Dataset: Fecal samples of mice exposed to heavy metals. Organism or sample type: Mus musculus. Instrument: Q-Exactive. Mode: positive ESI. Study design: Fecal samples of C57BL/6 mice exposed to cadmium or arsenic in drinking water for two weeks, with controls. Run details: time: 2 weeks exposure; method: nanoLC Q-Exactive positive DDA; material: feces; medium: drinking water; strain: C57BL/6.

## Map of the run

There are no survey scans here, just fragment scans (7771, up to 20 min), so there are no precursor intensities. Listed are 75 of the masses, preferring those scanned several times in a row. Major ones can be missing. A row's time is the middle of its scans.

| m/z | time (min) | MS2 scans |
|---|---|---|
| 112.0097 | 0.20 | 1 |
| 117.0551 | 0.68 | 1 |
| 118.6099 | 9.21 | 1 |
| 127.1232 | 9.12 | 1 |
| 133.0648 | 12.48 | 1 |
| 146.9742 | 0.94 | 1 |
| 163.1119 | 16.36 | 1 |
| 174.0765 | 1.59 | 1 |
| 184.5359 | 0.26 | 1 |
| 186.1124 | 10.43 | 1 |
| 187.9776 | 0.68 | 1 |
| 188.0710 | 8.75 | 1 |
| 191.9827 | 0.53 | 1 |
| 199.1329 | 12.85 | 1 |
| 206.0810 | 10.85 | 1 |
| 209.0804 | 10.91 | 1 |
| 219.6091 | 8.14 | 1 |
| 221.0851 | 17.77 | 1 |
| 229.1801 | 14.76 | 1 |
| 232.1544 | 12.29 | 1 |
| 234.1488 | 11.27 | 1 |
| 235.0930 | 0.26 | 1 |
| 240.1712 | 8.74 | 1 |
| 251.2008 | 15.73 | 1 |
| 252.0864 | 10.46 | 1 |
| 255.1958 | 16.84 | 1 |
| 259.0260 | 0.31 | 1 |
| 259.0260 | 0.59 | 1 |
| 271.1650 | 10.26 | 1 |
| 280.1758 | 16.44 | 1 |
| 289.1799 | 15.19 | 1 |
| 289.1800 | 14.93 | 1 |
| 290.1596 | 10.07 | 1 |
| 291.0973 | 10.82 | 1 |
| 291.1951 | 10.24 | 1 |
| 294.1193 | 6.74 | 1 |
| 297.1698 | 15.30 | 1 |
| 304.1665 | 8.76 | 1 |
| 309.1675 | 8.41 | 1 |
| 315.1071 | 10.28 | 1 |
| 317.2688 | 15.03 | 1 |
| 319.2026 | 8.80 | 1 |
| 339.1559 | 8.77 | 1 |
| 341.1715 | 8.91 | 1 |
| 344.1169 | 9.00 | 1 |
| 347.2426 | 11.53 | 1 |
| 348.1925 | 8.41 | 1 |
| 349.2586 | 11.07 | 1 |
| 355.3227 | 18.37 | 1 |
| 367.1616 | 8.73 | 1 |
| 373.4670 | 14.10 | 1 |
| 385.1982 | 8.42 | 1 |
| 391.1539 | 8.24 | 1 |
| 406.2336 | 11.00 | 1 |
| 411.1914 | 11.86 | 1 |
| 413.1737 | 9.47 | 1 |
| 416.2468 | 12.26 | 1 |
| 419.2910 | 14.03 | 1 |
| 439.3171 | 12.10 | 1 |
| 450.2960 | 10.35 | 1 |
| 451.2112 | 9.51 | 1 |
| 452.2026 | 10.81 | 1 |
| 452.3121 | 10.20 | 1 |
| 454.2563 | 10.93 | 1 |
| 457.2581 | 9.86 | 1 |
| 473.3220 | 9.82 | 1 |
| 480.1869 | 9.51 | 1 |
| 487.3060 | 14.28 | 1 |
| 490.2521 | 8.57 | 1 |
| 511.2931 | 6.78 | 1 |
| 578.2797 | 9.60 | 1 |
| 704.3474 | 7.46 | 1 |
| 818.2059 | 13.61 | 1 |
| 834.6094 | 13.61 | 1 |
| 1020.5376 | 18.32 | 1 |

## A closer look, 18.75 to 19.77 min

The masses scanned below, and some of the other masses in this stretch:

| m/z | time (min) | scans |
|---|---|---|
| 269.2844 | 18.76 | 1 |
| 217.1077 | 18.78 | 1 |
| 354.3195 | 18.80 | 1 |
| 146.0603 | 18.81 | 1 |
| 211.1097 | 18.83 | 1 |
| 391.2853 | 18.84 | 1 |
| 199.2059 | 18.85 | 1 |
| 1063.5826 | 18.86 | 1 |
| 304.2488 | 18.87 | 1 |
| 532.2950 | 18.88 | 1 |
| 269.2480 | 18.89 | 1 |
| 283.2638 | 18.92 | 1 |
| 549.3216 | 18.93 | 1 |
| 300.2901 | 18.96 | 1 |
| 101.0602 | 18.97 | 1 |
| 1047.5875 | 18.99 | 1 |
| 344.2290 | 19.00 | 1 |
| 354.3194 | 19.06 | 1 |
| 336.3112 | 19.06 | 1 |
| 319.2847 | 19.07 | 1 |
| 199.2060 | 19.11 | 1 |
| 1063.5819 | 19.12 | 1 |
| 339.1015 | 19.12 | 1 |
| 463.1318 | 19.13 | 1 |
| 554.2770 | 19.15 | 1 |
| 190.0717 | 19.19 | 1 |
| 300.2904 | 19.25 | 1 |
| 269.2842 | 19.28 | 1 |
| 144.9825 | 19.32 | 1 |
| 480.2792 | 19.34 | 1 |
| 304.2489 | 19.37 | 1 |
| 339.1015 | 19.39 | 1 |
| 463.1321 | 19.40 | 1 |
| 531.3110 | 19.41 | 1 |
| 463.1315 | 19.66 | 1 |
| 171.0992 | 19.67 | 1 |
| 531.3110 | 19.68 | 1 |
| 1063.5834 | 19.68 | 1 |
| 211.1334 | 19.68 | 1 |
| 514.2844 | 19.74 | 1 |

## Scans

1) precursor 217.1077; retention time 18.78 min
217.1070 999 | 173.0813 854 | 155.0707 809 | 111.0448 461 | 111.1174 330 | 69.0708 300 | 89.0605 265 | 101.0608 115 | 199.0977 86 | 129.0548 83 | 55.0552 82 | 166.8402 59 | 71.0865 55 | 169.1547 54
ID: C10H17O5+; most likely C10H16O5 as [M+H]+. No structure assigned. Confidence 0.81.
Candidates, with the chance of each:
  Lactone G (AA-DEG), O=C1CCCCC(=O)OCCOCCO1 as [M+H]+: 31%
  bis(2-hydroxyethyl) hexanedioate, O=C(CCCCC(=O)OCCO)OCCO as [M+H-H2O]+: 8%
  something else: 61%
Peaks:
  55.0552 C4H7+
  69.0708 C5H9+
  71.0865 C5H11+
  89.0605 C4H9O2+
  101.0608 C5H9O2+
  111.0448 C6H7O2+
  111.1174 C8H15+
  129.0548 C6H9O3+
  155.0707 C8H11O3+
  173.0813 C8H13O4+
  199.0977 C10H15O4+
  217.1070 C10H17O5+ (precursor)

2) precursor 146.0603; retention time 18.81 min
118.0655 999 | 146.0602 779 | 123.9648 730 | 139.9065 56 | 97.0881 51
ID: The ion is C9H8NO+. Confidence 1.00.
Peaks:
  118.0655 C8H8N+
  146.0602 C9H8NO+ (precursor)

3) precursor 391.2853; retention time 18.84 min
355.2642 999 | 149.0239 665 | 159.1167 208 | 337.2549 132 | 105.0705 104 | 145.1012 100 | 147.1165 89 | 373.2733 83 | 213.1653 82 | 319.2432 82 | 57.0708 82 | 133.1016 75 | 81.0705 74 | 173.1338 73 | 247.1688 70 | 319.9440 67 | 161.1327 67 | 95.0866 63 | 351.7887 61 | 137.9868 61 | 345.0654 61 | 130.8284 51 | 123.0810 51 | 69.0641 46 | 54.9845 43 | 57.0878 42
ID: The ion is C24H39O4+. Confidence 1.00. Class: Steroids and steroid derivatives.
Peaks:
  57.0708 C4H9+
  81.0705 C6H9+
  95.0866 C7H11+
  105.0705 C8H9+
  123.0810 C8H11O+
  133.1016 C10H13+
  145.1012 C11H13+
  147.1165 C11H15+
  149.0239 C8H5O3+
  159.1167 C12H15+
  161.1327 C12H17+
  173.1338 C13H17+
  213.1653 C16H21+
  319.2432 C24H31+
  337.2549 C24H33O+
  355.2642 C24H35O2+
  373.2733 C24H37O3+

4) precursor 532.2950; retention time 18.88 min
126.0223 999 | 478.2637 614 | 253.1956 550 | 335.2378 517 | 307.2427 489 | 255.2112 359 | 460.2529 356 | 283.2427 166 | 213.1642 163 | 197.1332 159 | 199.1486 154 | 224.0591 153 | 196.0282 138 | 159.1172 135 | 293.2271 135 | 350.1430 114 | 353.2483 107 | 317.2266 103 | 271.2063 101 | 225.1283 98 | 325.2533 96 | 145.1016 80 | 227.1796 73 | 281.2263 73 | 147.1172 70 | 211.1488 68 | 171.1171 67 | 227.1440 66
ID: C26H46NO8S+; most likely C26H45NO8S as [M+H]+. No structure assigned. Confidence 0.91. Class: Steroids and steroid derivatives.
Candidates for C26H45NO8S [M+H]+, with the chance of each:
  CC(CCC(=O)NCCS(=O)(=O)O)C1CCC2(O)C3C(O)CC4CC(O)CC(O)C4(C)C3CCC12C: 4%
  CC(CCC(=O)NCCS(=O)(=O)O)C1CCC2C3C(O)C(O)C4CC(O)CCC4(C)C3CC(O)C12C (in silico): 3%
  CC(CCC(=O)NCCS(=O)(=O)O)C1C(O)CC2C3C(O)C(O)C4CC(O)CCC4(C)C3CCC21C (in silico): 3%
  something else: 90%
Peaks:
  126.0223 C2H8NO3S+
  145.1016 C11H13+
  147.1172 C11H15+
  159.1172 C12H15+
  171.1171 C13H15+
  196.0282 C5H10NO5S+
  197.1332 C15H17+
  199.1486 C15H19+
  211.1488 C16H19+
  213.1642 C16H21+
  224.0591 C7H14NO5S+
  225.1283 C16H17O+
  227.1440 C16H19O+
  227.1796 C17H23+
  253.1956 C19H25+
  255.2112 C19H27+
  271.2063 C19H27O+
  281.2263 C21H29+
  283.2427 C21H31+
  307.2427 C23H31+
  317.2266 C24H29+
  325.2533 C23H33O+
  335.2378 C24H31O+
  353.2483 C24H33O2+
  460.2529 C26H38NO4S+
  478.2637 C26H40NO5S+

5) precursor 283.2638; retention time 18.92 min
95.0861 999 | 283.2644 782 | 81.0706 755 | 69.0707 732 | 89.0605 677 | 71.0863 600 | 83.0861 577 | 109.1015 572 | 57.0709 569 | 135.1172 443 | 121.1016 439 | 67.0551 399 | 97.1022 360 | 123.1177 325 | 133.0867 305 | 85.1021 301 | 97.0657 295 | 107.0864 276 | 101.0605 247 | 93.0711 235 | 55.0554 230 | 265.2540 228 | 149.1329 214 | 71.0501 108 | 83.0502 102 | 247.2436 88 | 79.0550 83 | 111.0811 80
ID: The ion is C18H35O2+. Confidence 1.00.
Peaks:
  55.0554 C4H7+
  57.0709 C4H9+
  67.0551 C5H7+
  69.0707 C5H9+
  71.0501 C4H7O+
  71.0863 C5H11+
  79.0550 C6H7+
  81.0706 C6H9+
  83.0502 C5H7O+
  83.0861 C6H11+
  85.1021 C6H13+
  93.0711 C7H9+
  95.0861 C7H11+
  97.0657 C6H9O+
  97.1022 C7H13+
  101.0605 C5H9O2+
  107.0864 C8H11+
  109.1015 C8H13+
  111.0811 C7H11O+
  121.1016 C9H13+
  123.1177 C9H15+
  135.1172 C10H15+
  149.1329 C11H17+
  247.2436 C18H31+
  265.2540 C18H33O+
  283.2644 C18H35O2+ (precursor)

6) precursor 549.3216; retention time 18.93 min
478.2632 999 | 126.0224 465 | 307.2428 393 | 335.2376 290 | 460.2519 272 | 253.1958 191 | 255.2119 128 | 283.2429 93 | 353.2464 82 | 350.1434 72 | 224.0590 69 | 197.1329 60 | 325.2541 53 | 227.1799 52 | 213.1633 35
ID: C26H49N2O8S+; most likely C26H45NO8S as [M+NH4]+. No structure assigned. Confidence 0.95.
Candidates for C26H45NO8S [M+NH4]+, with the chance of each:
  CC(CC(O)C(=O)NCCS(=O)(=O)O)C1CCC2C3C(O)CC4CC(O)CCC4(C)C3CC(O)C12C: 27%
  CC(CC(O)C(=O)NCCS(=O)(=O)O)C1CC(O)C2C3C(O)CC4CC(O)CCC4(C)C3CCC12C: 6%
  something else: 67%
Peaks:
  126.0224 C2H8NO3S+
  197.1329 C15H17+
  224.0590 C7H14NO5S+
  227.1799 C17H23+
  253.1958 C19H25+
  255.2119 C19H27+
  283.2429 C21H31+
  325.2541 C23H33O+
  460.2519 C26H38NO4S+
  478.2632 C26H40NO5S+

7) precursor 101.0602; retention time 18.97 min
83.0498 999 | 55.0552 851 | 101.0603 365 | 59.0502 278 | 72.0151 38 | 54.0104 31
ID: C5H9O2+; most likely C5H8O2 as [M+H]+. No structure assigned. Confidence 1.00.
Candidates for C5H8O2 [M+H]+, with the chance of each:
  Gamma-Valerolactone, CC1CCC(=O)O1: 27%
  4-ethyloxetan-2-one, CCC1CC(=O)O1: 4%
  5-valerolactone, O=C1CCCCO1: 4%
  pent-2-enoic acid, CCC=CC(=O)O: 4%
  something else: 61%
Peaks:
  55.0552 C4H7+
  59.0502 C3H7O+
  83.0498 C5H7O+
  101.0603 C5H9O2+ (precursor)

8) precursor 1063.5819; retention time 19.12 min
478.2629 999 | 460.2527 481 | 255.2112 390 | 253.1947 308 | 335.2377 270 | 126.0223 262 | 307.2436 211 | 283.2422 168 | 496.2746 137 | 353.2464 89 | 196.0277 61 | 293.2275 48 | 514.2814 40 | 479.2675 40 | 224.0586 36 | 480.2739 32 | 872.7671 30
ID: Best ion formula, uncertain: C52H91N2O16S2+. Confidence 0.66. Class: Steroids and steroid derivatives.
Peaks:
  126.0223 C2H8NO3S+
  196.0277 C5H10NO5S+
  253.1947 C19H25+
  255.2112 C19H27+
  283.2422 C21H31+

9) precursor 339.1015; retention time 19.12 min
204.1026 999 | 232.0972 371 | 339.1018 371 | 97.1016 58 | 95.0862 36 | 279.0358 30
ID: Formula candidates: C15H19N2O5S+ 0.54. Top candidate: [M+H]+ of C15H18N2O5S. If C15H19N2O5S+: assigned ions: 232.0972 C13H14NO3+, 204.1026 C12H14NO2+, 97.1016 C7H13+. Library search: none.

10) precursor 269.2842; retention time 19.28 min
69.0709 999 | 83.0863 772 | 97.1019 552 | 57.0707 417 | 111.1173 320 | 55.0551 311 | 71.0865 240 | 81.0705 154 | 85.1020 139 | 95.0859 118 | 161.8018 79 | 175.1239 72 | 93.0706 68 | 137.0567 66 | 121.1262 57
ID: Tentatively the lipid FOH 18:1 (C18H36O, [M+H]+). Confidence 0.58.
Peaks:
  55.0551 C4H7+
  57.0707 C4H9+
  69.0709 C5H9+
  71.0865 C5H11+
  81.0705 C6H9+
  83.0863 C6H11+
  85.1020 C6H13+
  95.0859 C7H11+
  97.1019 C7H13+
  111.1173 C8H15+

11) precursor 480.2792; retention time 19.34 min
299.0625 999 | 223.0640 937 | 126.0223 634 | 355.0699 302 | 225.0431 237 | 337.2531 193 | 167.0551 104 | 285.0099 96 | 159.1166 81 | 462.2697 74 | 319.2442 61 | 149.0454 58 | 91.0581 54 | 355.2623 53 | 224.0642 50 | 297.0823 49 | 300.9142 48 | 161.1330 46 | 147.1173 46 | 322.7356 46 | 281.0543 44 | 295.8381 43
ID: Reads as siloxane background ion. Confidence 0.95.

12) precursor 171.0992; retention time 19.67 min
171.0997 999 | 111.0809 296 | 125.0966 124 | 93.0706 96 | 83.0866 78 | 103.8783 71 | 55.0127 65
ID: Formula: undetermined. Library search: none.

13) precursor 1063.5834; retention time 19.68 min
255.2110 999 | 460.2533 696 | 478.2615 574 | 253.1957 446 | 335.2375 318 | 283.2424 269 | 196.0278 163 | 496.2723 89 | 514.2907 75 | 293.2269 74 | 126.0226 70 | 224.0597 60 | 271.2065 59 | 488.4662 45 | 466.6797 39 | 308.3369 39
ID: Best ion formula, uncertain: C52H91N2O16S2+. Confidence 0.66.
Peaks:
  126.0226 C2H8NO3S+
  196.0278 C5H10NO5S+
  224.0597 C7H14NO5S+
  253.1957 C19H25+
  255.2110 C19H27+
  271.2065 C19H27O+
  283.2424 C21H31+

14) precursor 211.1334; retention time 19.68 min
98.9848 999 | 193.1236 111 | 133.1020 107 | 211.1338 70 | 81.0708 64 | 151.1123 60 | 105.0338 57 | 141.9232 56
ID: C12H19O3+; most likely C12H18O3 as [M+H]+. No structure assigned. Much of the strong signal is not assigned to this ion.

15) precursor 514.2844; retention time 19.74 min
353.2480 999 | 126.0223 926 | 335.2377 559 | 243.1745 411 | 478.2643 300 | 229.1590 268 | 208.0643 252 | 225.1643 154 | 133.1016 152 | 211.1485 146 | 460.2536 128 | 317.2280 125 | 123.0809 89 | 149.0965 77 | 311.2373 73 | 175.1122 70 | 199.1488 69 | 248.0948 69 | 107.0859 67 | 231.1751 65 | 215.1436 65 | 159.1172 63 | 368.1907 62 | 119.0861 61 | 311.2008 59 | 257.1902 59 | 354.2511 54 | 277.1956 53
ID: [M+H]+ of C26H43NO7S; probably CC(CCC(=O)NCCS(=O)(=O)O)C1CCC2C3C(O)CC4CC(=O)CCC4(C)C3CC(O)C12C or a near isomer. Confidence 0.71.
Peaks:
  107.0859 C8H11+
  119.0861 C9H11+
  123.0809 C8H11O+
  126.0223 C2H8NO3S+
  133.1016 C10H13+
  149.0965 C10H13O+
  159.1172 C12H15+
  175.1122 C12H15O+
  199.1488 C15H19+
  208.0643 C7H14NO4S+
  211.1485 C16H19+
  215.1436 C15H19O+
  225.1643 C17H21+
  229.1590 C16H21O+
  231.1751 C16H23O+
  243.1745 C17H23O+
  248.0948 C10H18NO4S+
  257.1902 C18H25O+
  277.1956 C21H25+
  311.2373 C22H31O+
  317.2280 C24H29+
  335.2377 C24H31O+
  353.2480 C24H33O2+
  368.1907 C19H30NO4S+
  460.2536 C26H38NO4S+
  478.2643 C26H40NO5S+

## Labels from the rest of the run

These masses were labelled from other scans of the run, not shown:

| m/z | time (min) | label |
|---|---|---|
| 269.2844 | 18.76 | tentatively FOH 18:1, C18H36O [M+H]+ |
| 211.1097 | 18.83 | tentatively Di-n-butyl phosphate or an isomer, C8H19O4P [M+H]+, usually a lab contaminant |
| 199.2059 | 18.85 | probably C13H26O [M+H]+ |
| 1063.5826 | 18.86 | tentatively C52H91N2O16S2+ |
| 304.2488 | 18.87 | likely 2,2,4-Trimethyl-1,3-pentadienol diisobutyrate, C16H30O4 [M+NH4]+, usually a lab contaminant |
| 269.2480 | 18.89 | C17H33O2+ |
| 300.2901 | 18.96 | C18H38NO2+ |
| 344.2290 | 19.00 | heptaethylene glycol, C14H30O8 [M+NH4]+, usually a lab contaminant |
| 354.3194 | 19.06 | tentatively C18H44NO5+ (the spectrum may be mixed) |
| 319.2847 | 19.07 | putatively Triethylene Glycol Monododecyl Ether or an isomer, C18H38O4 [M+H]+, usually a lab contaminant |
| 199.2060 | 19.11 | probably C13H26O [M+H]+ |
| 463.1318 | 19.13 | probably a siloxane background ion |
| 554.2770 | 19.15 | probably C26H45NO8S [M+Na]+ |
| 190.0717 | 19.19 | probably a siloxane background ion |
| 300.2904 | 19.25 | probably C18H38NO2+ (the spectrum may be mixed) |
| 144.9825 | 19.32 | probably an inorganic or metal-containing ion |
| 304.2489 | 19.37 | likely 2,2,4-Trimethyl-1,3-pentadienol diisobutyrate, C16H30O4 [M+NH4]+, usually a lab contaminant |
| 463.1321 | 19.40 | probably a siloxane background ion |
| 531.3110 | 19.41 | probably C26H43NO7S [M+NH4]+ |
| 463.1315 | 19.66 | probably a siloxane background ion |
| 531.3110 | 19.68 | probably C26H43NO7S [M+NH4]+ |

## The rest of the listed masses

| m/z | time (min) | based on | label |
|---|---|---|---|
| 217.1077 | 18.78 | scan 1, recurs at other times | probably C10H16O5 [M+H]+ (perhaps background, or a peak's tail) |
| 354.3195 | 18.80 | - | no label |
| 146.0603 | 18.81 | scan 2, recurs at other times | C9H8NO+ (perhaps background, or a peak's tail) |
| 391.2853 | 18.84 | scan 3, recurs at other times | C24H39O4+ (perhaps background, or a peak's tail) |
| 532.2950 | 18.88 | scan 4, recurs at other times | probably C26H45NO8S [M+H]+ (perhaps background, or a peak's tail) |
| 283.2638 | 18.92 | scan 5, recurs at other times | C18H35O2+ (perhaps background, or a peak's tail) |
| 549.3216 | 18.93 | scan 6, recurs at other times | probably C26H45NO8S [M+NH4]+ (perhaps background, or a peak's tail) |
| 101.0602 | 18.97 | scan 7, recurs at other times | probably C5H8O2 [M+H]+ (perhaps background, or a peak's tail) |
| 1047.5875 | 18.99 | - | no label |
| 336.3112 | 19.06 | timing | probably [M+NH4]+ of the molecule that gives 319.2847 (putatively Triethylene Glycol Monododecyl Ether or an isomer), usually a lab contaminant |
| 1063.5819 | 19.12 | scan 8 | tentatively C52H91N2O16S2+ |
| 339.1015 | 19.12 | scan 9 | no label |
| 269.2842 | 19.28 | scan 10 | tentatively FOH 18:1, C18H36O [M+H]+ |
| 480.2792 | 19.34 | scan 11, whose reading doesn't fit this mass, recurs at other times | no label (perhaps background, or a peak's tail) |
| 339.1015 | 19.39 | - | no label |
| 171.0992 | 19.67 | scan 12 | no label |
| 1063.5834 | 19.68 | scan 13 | tentatively C52H91N2O16S2+ |
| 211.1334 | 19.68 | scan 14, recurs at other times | probably C12H18O3 [M+H]+ (the spectrum may be mixed) (perhaps background, or a peak's tail) |
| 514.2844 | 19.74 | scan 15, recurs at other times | likely CC(CCC(=O)NCCS(=O)(=O)O)C1CCC2C3C(O)CC4CC(=O)CCC4(C)C3CC(O)C12C or an isomer, C26H43NO7S [M+H]+ (perhaps background, or a peak's tail) |

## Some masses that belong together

- At 19.07 min, 2 masses probably come from one molecule, putatively Triethylene Glycol Monododecyl Ether or an isomer (C18H38O4), usually a lab contaminant: 319.2847 [M+H]+ and 336.3112 [M+NH4]+.